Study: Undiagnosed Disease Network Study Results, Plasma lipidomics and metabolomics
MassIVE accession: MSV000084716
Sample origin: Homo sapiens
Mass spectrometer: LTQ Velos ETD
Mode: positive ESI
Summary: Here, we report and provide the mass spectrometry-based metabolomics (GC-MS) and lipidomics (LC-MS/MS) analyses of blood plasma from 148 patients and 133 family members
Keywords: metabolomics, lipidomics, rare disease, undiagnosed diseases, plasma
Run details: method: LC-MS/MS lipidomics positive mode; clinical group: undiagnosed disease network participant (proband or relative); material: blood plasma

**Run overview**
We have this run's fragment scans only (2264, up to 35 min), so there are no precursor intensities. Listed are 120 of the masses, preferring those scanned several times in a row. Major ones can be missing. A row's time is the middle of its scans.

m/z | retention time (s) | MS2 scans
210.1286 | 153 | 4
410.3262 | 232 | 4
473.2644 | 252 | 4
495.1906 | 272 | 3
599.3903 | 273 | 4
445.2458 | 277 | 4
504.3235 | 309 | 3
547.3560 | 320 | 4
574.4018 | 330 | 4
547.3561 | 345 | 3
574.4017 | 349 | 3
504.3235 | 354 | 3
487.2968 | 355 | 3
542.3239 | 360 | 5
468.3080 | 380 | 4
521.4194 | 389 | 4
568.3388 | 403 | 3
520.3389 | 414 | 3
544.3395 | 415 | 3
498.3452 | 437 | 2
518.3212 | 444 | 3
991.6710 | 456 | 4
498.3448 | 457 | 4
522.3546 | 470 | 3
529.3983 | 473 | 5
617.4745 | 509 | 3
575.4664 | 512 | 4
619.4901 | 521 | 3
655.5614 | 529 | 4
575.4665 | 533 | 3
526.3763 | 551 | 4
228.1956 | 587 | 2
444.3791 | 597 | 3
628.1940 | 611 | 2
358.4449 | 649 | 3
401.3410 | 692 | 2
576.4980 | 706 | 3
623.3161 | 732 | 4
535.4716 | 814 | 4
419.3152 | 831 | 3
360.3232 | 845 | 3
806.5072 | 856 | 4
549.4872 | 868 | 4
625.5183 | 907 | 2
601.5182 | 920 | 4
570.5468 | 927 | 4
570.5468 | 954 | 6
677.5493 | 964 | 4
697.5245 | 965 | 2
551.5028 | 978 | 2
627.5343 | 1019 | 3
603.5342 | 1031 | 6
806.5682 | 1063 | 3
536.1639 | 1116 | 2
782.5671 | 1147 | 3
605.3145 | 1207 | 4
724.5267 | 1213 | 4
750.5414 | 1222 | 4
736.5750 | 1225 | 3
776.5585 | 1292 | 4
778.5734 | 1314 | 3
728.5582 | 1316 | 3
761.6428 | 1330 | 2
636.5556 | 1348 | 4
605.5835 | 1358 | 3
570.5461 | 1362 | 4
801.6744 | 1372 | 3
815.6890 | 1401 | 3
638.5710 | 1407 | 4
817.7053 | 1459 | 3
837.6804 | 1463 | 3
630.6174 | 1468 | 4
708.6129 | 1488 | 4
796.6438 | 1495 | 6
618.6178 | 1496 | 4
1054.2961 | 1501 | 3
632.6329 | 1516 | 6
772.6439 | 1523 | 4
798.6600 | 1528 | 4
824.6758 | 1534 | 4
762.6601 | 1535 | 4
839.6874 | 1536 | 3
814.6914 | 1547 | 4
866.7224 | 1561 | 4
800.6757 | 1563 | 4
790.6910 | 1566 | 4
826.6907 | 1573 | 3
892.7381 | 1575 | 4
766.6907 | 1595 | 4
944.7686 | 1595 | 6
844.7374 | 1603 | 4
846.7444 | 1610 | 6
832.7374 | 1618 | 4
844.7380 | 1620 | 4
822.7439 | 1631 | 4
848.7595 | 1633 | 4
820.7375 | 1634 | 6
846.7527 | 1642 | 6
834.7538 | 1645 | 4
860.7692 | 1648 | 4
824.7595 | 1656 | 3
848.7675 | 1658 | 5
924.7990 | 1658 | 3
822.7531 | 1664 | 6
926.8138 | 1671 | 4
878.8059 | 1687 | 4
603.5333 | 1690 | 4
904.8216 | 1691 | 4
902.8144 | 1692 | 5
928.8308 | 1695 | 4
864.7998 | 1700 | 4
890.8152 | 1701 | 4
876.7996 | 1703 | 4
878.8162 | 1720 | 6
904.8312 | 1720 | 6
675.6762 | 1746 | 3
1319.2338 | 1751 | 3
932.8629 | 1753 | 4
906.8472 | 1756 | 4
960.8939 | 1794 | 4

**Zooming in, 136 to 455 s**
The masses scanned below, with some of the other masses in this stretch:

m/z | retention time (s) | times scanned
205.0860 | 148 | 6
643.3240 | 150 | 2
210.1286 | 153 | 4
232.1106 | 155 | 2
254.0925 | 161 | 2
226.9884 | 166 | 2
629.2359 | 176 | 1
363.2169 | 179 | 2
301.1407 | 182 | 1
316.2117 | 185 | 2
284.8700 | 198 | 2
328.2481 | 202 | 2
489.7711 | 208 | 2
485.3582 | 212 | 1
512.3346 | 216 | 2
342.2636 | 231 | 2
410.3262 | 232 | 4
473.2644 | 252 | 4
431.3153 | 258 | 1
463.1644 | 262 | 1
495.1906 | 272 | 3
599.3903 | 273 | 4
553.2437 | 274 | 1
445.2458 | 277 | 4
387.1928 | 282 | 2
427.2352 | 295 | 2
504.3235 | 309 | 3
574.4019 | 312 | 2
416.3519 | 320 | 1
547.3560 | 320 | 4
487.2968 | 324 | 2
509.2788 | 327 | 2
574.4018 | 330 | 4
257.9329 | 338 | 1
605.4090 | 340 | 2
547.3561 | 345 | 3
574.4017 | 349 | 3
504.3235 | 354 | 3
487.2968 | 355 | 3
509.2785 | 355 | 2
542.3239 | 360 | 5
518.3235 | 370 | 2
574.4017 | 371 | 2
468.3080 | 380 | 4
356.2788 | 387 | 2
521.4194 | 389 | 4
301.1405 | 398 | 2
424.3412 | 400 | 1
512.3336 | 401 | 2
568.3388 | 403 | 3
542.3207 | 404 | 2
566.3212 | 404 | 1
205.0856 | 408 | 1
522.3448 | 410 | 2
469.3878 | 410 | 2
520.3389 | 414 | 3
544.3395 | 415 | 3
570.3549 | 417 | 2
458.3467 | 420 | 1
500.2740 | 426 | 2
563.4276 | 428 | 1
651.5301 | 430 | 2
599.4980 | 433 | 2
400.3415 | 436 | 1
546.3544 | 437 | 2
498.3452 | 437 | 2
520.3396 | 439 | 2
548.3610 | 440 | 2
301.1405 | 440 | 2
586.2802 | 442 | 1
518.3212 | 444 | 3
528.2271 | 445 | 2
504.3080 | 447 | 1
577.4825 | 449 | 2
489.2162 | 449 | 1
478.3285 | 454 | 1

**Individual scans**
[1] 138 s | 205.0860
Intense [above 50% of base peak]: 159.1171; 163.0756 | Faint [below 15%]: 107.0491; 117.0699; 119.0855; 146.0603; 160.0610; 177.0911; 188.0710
Composition C12H13O3+; not identified further. Estimated probability 0.95.
Annotated peaks:
107.0491 C7H7O+ loss of C5H6O2
117.0699 C9H9+ loss of C3H4O3
119.0855 C9H11+ loss of C3H2O3
163.0756 C10H11O2+ loss of C2H2O
177.0911 C11H13O2+ loss of CO

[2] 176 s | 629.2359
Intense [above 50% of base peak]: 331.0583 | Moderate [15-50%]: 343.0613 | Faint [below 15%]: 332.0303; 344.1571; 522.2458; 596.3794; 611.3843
Candidate ion formulas, none certain: C29H42O13P+, score 0.14.

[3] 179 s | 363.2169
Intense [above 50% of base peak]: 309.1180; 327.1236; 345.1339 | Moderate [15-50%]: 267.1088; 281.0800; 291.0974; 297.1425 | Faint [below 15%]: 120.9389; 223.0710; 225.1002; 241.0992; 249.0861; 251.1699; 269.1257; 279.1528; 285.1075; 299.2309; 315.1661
Tentative composition C21H31O5+. This scan alone may not settle the call. Much of the strong signal is not assigned to this ion.

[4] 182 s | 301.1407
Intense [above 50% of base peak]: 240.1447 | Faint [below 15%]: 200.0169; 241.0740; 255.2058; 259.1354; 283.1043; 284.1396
Composition C16H22NaO4+; not identified further. This ion alone may not settle the call. Much of the strong signal is not assigned to this ion.

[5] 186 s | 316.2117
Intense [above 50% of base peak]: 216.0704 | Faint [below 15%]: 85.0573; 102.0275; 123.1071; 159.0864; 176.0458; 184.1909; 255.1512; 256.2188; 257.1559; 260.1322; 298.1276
Composition C16H30NO5+; not identified further. This scan alone may not settle the call. Much of the strong signal is not assigned to this ion.

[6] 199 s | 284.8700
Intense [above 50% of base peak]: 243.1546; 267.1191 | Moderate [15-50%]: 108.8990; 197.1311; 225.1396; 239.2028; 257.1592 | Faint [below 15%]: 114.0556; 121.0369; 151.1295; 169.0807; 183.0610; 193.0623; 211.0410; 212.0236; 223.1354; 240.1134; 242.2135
Likely inorganic or metal-containing ion. This scan alone may not settle the call. Estimated probability 0.78.

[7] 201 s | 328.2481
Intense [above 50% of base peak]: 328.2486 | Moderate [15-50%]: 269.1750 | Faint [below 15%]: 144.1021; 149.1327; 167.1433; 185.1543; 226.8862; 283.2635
Composition C18H34NO4+; not identified further. Estimated probability 1.00. Class: Fatty Acyls.
Annotated peaks:
144.1021 C7H14NO2+ loss of C11H20O2
149.1327 C11H17+ loss of C7H17NO4
167.1433 C11H19O+ loss of C7H15NO3
269.1750 C15H25O4+ loss of C3H9N
328.2486 C18H34NO4+ (precursor)

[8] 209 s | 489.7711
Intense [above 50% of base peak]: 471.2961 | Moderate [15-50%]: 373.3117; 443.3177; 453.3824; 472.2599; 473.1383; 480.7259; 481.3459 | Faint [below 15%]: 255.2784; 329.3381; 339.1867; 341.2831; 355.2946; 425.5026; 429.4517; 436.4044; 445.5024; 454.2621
Likely inorganic or metal-containing ion. This scan alone may not settle the call. Estimated probability 0.78.

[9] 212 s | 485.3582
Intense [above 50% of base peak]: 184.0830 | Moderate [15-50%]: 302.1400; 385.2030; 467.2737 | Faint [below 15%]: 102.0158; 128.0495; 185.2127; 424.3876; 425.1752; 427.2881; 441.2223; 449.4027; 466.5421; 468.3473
Composition C26H49N2O6+; not identified further. This scan alone may not settle the call.

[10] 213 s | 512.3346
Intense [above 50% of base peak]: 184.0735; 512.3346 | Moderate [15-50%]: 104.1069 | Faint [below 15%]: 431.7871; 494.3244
Tentatively the lipid LPC 16:0;O (C24H50NO8P, [M+H]+). Estimated probability 0.99.
Annotated peaks:
104.1069 C5H14NO+
184.0735 C5H15NO4P+
494.3244 C24H49NO7P+ loss of H2O
512.3346 C24H51NO8P+ (precursor)

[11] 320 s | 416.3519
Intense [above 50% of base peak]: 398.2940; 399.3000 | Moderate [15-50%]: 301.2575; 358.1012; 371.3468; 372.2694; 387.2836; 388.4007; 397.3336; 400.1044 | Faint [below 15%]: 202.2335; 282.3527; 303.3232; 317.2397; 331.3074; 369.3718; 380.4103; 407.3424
Tentative composition C27H46NO2+.

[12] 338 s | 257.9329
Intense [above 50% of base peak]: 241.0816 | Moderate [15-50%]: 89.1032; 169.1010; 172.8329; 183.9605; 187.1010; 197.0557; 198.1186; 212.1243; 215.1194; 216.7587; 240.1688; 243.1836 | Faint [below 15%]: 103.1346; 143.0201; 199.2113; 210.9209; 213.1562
Unassigned.

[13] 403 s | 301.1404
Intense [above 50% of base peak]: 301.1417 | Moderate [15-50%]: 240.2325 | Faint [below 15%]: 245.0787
Tentative composition C16H22NaO4+. This scan alone may not settle the call.

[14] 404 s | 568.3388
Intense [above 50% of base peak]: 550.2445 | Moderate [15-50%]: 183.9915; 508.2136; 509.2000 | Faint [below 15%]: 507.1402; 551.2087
Composition C30H51NO7P+; not identified further. This scan alone may not settle the call. Much of the strong signal is not assigned to this ion.

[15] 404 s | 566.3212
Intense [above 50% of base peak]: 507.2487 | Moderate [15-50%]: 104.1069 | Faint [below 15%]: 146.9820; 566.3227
Likely the lipid LPC 20:4 (C28H50NO7P, [M+Na]+). Estimated probability 0.89.
Annotated peaks:
104.1069 C5H14NO+
146.9820 C2H5NaO4P+
507.2487 C25H41NaO7P+ loss of C3H9N
566.3227 C28H50NNaO7P+ (precursor)

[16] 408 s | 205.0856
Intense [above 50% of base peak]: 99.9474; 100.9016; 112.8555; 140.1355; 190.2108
Tentative composition C12H13O3+.

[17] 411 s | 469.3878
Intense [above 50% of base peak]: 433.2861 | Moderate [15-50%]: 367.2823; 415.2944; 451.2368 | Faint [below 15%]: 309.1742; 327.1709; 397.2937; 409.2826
Tentative composition C28H53O5+. This scan alone may not settle the call. Much of the strong signal is not assigned to this ion.

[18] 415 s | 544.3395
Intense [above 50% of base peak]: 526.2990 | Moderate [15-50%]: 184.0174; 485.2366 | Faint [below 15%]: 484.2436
Composition C28H51NO7P+; not identified further. This scan alone may not settle the call. Much of the strong signal is not assigned to this ion.

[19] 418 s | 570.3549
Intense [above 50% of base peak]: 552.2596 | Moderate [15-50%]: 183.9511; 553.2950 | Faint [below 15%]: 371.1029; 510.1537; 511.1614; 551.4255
Composition C30H53NO7P+; not identified further. This scan alone may not settle the call. Much of the strong signal is not assigned to this ion.

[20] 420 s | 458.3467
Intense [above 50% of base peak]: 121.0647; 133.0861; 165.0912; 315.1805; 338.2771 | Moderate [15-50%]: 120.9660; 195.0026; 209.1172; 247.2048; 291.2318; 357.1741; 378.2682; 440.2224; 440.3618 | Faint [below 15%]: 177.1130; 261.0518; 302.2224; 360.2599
Likely formula C25H44O6 ([M+NH4]+, ion C25H48NO6+).

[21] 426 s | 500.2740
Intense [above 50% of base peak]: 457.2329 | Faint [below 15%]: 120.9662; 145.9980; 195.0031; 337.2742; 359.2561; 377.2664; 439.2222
Tentatively the lipid LPE 18:2 (C23H44NO7P, [M+Na]+). Estimated probability 0.53.
Annotated peaks:
337.2742 C21H37O3+ loss of C2H7NNaO4P
439.2222 C21H37NaO6P+ loss of C2H7NO
457.2329 C21H39NaO7P+ loss of C2H5N

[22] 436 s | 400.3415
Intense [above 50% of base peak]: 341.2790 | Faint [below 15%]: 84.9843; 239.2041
Composition C23H46NO4+; not identified further. This scan alone may not settle the call. Much of the strong signal is not assigned to this ion.

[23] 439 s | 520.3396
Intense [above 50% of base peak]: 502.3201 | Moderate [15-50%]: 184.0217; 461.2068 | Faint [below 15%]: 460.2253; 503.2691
Composition C26H51NO7P+; not identified further. This scan alone may not settle the call. Much of the strong signal is not assigned to this ion.

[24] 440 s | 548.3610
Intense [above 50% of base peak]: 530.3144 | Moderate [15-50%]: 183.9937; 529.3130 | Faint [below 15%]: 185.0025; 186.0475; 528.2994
Tentative composition C28H53NO7P+. What was isolated is the M+2 isotope of that ion.

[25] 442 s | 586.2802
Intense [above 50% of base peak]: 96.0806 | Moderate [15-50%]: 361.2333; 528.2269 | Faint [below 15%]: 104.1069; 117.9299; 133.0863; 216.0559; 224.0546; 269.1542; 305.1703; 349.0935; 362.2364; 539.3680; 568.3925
Small ions: 133.0863 C6H13O3+, 104.1069 C5H14NO+, 96.0806 C6H10N+.

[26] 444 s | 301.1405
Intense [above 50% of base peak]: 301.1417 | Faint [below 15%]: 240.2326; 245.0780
Composition C16H22NaO4+; not identified further. This ion alone may not settle the call.

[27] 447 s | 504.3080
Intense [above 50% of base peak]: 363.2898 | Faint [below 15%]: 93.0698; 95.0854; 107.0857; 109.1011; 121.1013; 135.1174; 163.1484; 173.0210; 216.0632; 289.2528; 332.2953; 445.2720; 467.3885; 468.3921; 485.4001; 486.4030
Lipid: LPE 20:3 (C25H46NO7P, [M+H]+). The chain is known only by its carbons and double bonds.
Annotated peaks:
289.2528 C20H33O+
332.2953 C22H38NO+ loss of C3H9O6P
363.2898 C23H39O3+ loss of C2H8NO4P
445.2720 C23H42O6P+ loss of C2H5NO

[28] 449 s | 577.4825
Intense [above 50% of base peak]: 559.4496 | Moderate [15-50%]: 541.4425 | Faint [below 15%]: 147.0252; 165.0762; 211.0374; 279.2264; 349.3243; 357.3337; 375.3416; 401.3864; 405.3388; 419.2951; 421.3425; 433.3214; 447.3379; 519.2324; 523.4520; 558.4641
Tentative composition C36H65O5+. This scan alone may not settle the call. Much of the strong signal is not assigned to this ion.

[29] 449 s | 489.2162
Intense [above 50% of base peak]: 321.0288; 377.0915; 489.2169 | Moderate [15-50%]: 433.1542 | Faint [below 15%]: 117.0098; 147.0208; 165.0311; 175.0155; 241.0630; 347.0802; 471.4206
Candidate ion formulas, none certain: C28H35NaO4P+, score 0.08. Precursor loses C4H8 to 433.1542.

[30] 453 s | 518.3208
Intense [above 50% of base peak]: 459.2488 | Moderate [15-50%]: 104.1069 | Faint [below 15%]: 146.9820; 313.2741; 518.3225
Likely the lipid LPC 16:0 (C24H50NO7P, [M+Na]+). Estimated probability 0.73.
Annotated peaks:
104.1069 C5H14NO+
146.9820 C2H5NaO4P+
313.2741 C19H37O3+
459.2488 C21H41NaO7P+ loss of C3H9N
518.3225 C24H50NNaO7P+ (precursor)

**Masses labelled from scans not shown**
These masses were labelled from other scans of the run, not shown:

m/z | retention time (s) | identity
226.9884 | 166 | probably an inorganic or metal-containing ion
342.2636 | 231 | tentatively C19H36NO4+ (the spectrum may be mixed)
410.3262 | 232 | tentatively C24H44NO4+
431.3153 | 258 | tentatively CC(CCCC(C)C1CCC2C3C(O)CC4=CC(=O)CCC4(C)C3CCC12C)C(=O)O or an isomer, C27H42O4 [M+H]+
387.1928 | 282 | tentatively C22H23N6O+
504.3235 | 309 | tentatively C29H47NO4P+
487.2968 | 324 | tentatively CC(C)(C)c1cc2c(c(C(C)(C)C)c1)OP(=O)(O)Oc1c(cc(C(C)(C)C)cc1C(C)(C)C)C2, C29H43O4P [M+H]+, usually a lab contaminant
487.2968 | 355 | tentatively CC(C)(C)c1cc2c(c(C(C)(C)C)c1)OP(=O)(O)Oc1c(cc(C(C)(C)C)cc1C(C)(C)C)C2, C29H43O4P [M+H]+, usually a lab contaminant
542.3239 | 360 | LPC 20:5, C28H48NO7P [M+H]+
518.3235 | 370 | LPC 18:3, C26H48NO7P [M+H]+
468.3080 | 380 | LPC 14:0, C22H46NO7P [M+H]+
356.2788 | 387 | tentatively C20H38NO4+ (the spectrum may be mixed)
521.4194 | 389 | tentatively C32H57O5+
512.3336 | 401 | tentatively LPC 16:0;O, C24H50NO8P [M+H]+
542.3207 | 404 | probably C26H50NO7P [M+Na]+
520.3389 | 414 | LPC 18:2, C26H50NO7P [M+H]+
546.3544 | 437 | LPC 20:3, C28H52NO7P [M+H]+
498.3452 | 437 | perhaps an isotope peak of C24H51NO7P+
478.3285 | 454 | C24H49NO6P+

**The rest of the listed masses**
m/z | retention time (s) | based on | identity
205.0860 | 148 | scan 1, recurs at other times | C12H13O3+ (perhaps background, or a peak's tail)
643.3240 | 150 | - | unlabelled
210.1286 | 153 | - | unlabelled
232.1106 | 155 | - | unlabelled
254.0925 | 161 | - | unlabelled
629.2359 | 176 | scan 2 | unlabelled
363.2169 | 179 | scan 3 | tentatively C21H31O5+ (the spectrum may be mixed)
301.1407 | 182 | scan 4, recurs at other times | probably C16H22NaO4+ (the spectrum may be mixed) (perhaps background, or a peak's tail)
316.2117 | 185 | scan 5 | probably C16H30NO5+ (the spectrum may be mixed)
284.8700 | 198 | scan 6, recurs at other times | probably an inorganic or metal-containing ion (perhaps background, or a peak's tail)
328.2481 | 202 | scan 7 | C18H34NO4+
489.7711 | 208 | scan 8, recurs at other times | probably an inorganic or metal-containing ion (perhaps background, or a peak's tail)
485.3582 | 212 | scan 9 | probably C26H49N2O6+
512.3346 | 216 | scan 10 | tentatively LPC 16:0;O, C24H50NO8P [M+H]+
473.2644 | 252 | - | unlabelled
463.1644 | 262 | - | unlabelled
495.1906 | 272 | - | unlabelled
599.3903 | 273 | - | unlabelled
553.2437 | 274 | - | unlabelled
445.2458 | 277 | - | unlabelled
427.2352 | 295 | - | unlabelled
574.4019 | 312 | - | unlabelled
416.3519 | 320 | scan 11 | tentatively C27H46NO2+
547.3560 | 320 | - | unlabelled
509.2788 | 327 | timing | probably [M+Na]+ of the molecule that gives 487.2968 (C29H43O4P), usually a lab contaminant
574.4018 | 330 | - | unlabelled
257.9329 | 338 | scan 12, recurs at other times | unlabelled (perhaps background, or a peak's tail)
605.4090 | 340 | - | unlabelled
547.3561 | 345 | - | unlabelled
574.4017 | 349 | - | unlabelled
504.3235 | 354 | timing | probably [M+NH4]+ of the molecule that gives 487.2968 (C29H43O4P), usually a lab contaminant
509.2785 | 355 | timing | probably [M+Na]+ of the molecule that gives 487.2968 (C29H43O4P), usually a lab contaminant
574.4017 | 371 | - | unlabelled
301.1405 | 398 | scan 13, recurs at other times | tentatively C16H22NaO4+ (perhaps background, or a peak's tail)
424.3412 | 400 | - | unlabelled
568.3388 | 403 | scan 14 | probably C30H51NO7P+ (the spectrum may be mixed)
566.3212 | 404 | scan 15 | likely LPC 20:4, C28H50NO7P [M+Na]+
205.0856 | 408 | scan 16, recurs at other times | tentatively C12H13O3+ (perhaps background, or a peak's tail)
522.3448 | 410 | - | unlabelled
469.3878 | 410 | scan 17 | tentatively C28H53O5+ (the spectrum may be mixed)
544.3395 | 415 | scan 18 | probably C28H51NO7P+ (the spectrum may be mixed)
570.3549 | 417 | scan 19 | probably C30H53NO7P+ (the spectrum may be mixed)
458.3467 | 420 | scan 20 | probably C25H44O6 [M+NH4]+
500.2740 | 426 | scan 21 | tentatively LPE 18:2, C23H44NO7P [M+Na]+
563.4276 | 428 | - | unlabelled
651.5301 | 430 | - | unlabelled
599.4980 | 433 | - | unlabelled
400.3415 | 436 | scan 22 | probably C23H46NO4+ (the spectrum may be mixed)
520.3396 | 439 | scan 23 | probably C26H51NO7P+ (the spectrum may be mixed)
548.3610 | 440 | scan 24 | perhaps an isotope peak of C28H53NO7P+
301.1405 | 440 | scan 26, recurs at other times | probably C16H22NaO4+ (perhaps background, or a peak's tail)
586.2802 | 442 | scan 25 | unlabelled
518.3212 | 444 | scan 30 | likely LPC 16:0, C24H50NO7P [M+Na]+
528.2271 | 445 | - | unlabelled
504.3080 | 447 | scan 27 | LPE 20:3, C25H46NO7P [M+H]+
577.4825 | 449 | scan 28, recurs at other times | tentatively C36H65O5+ (the spectrum may be mixed) (perhaps background, or a peak's tail)
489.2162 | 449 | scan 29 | unlabelled

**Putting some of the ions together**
- At 324 s, 2 masses probably come from one molecule, tentatively CC(C)(C)c1cc2c(c(C(C)(C)C)c1)OP(=O)(O)Oc1c(cc(C(C)(C)C)cc1C(C)(C)C)C2 (C29H43O4P), usually a lab contaminant: 487.2968 [M+H]+ and 509.2788 [M+Na]+.
- At 355 s, 3 masses probably come from one molecule, tentatively CC(C)(C)c1cc2c(c(C(C)(C)C)c1)OP(=O)(O)Oc1c(cc(C(C)(C)C)cc1C(C)(C)C)C2 (C29H43O4P), usually a lab contaminant: 487.2968 [M+H]+, 509.2785 [M+Na]+ and 504.3235 [M+NH4]+.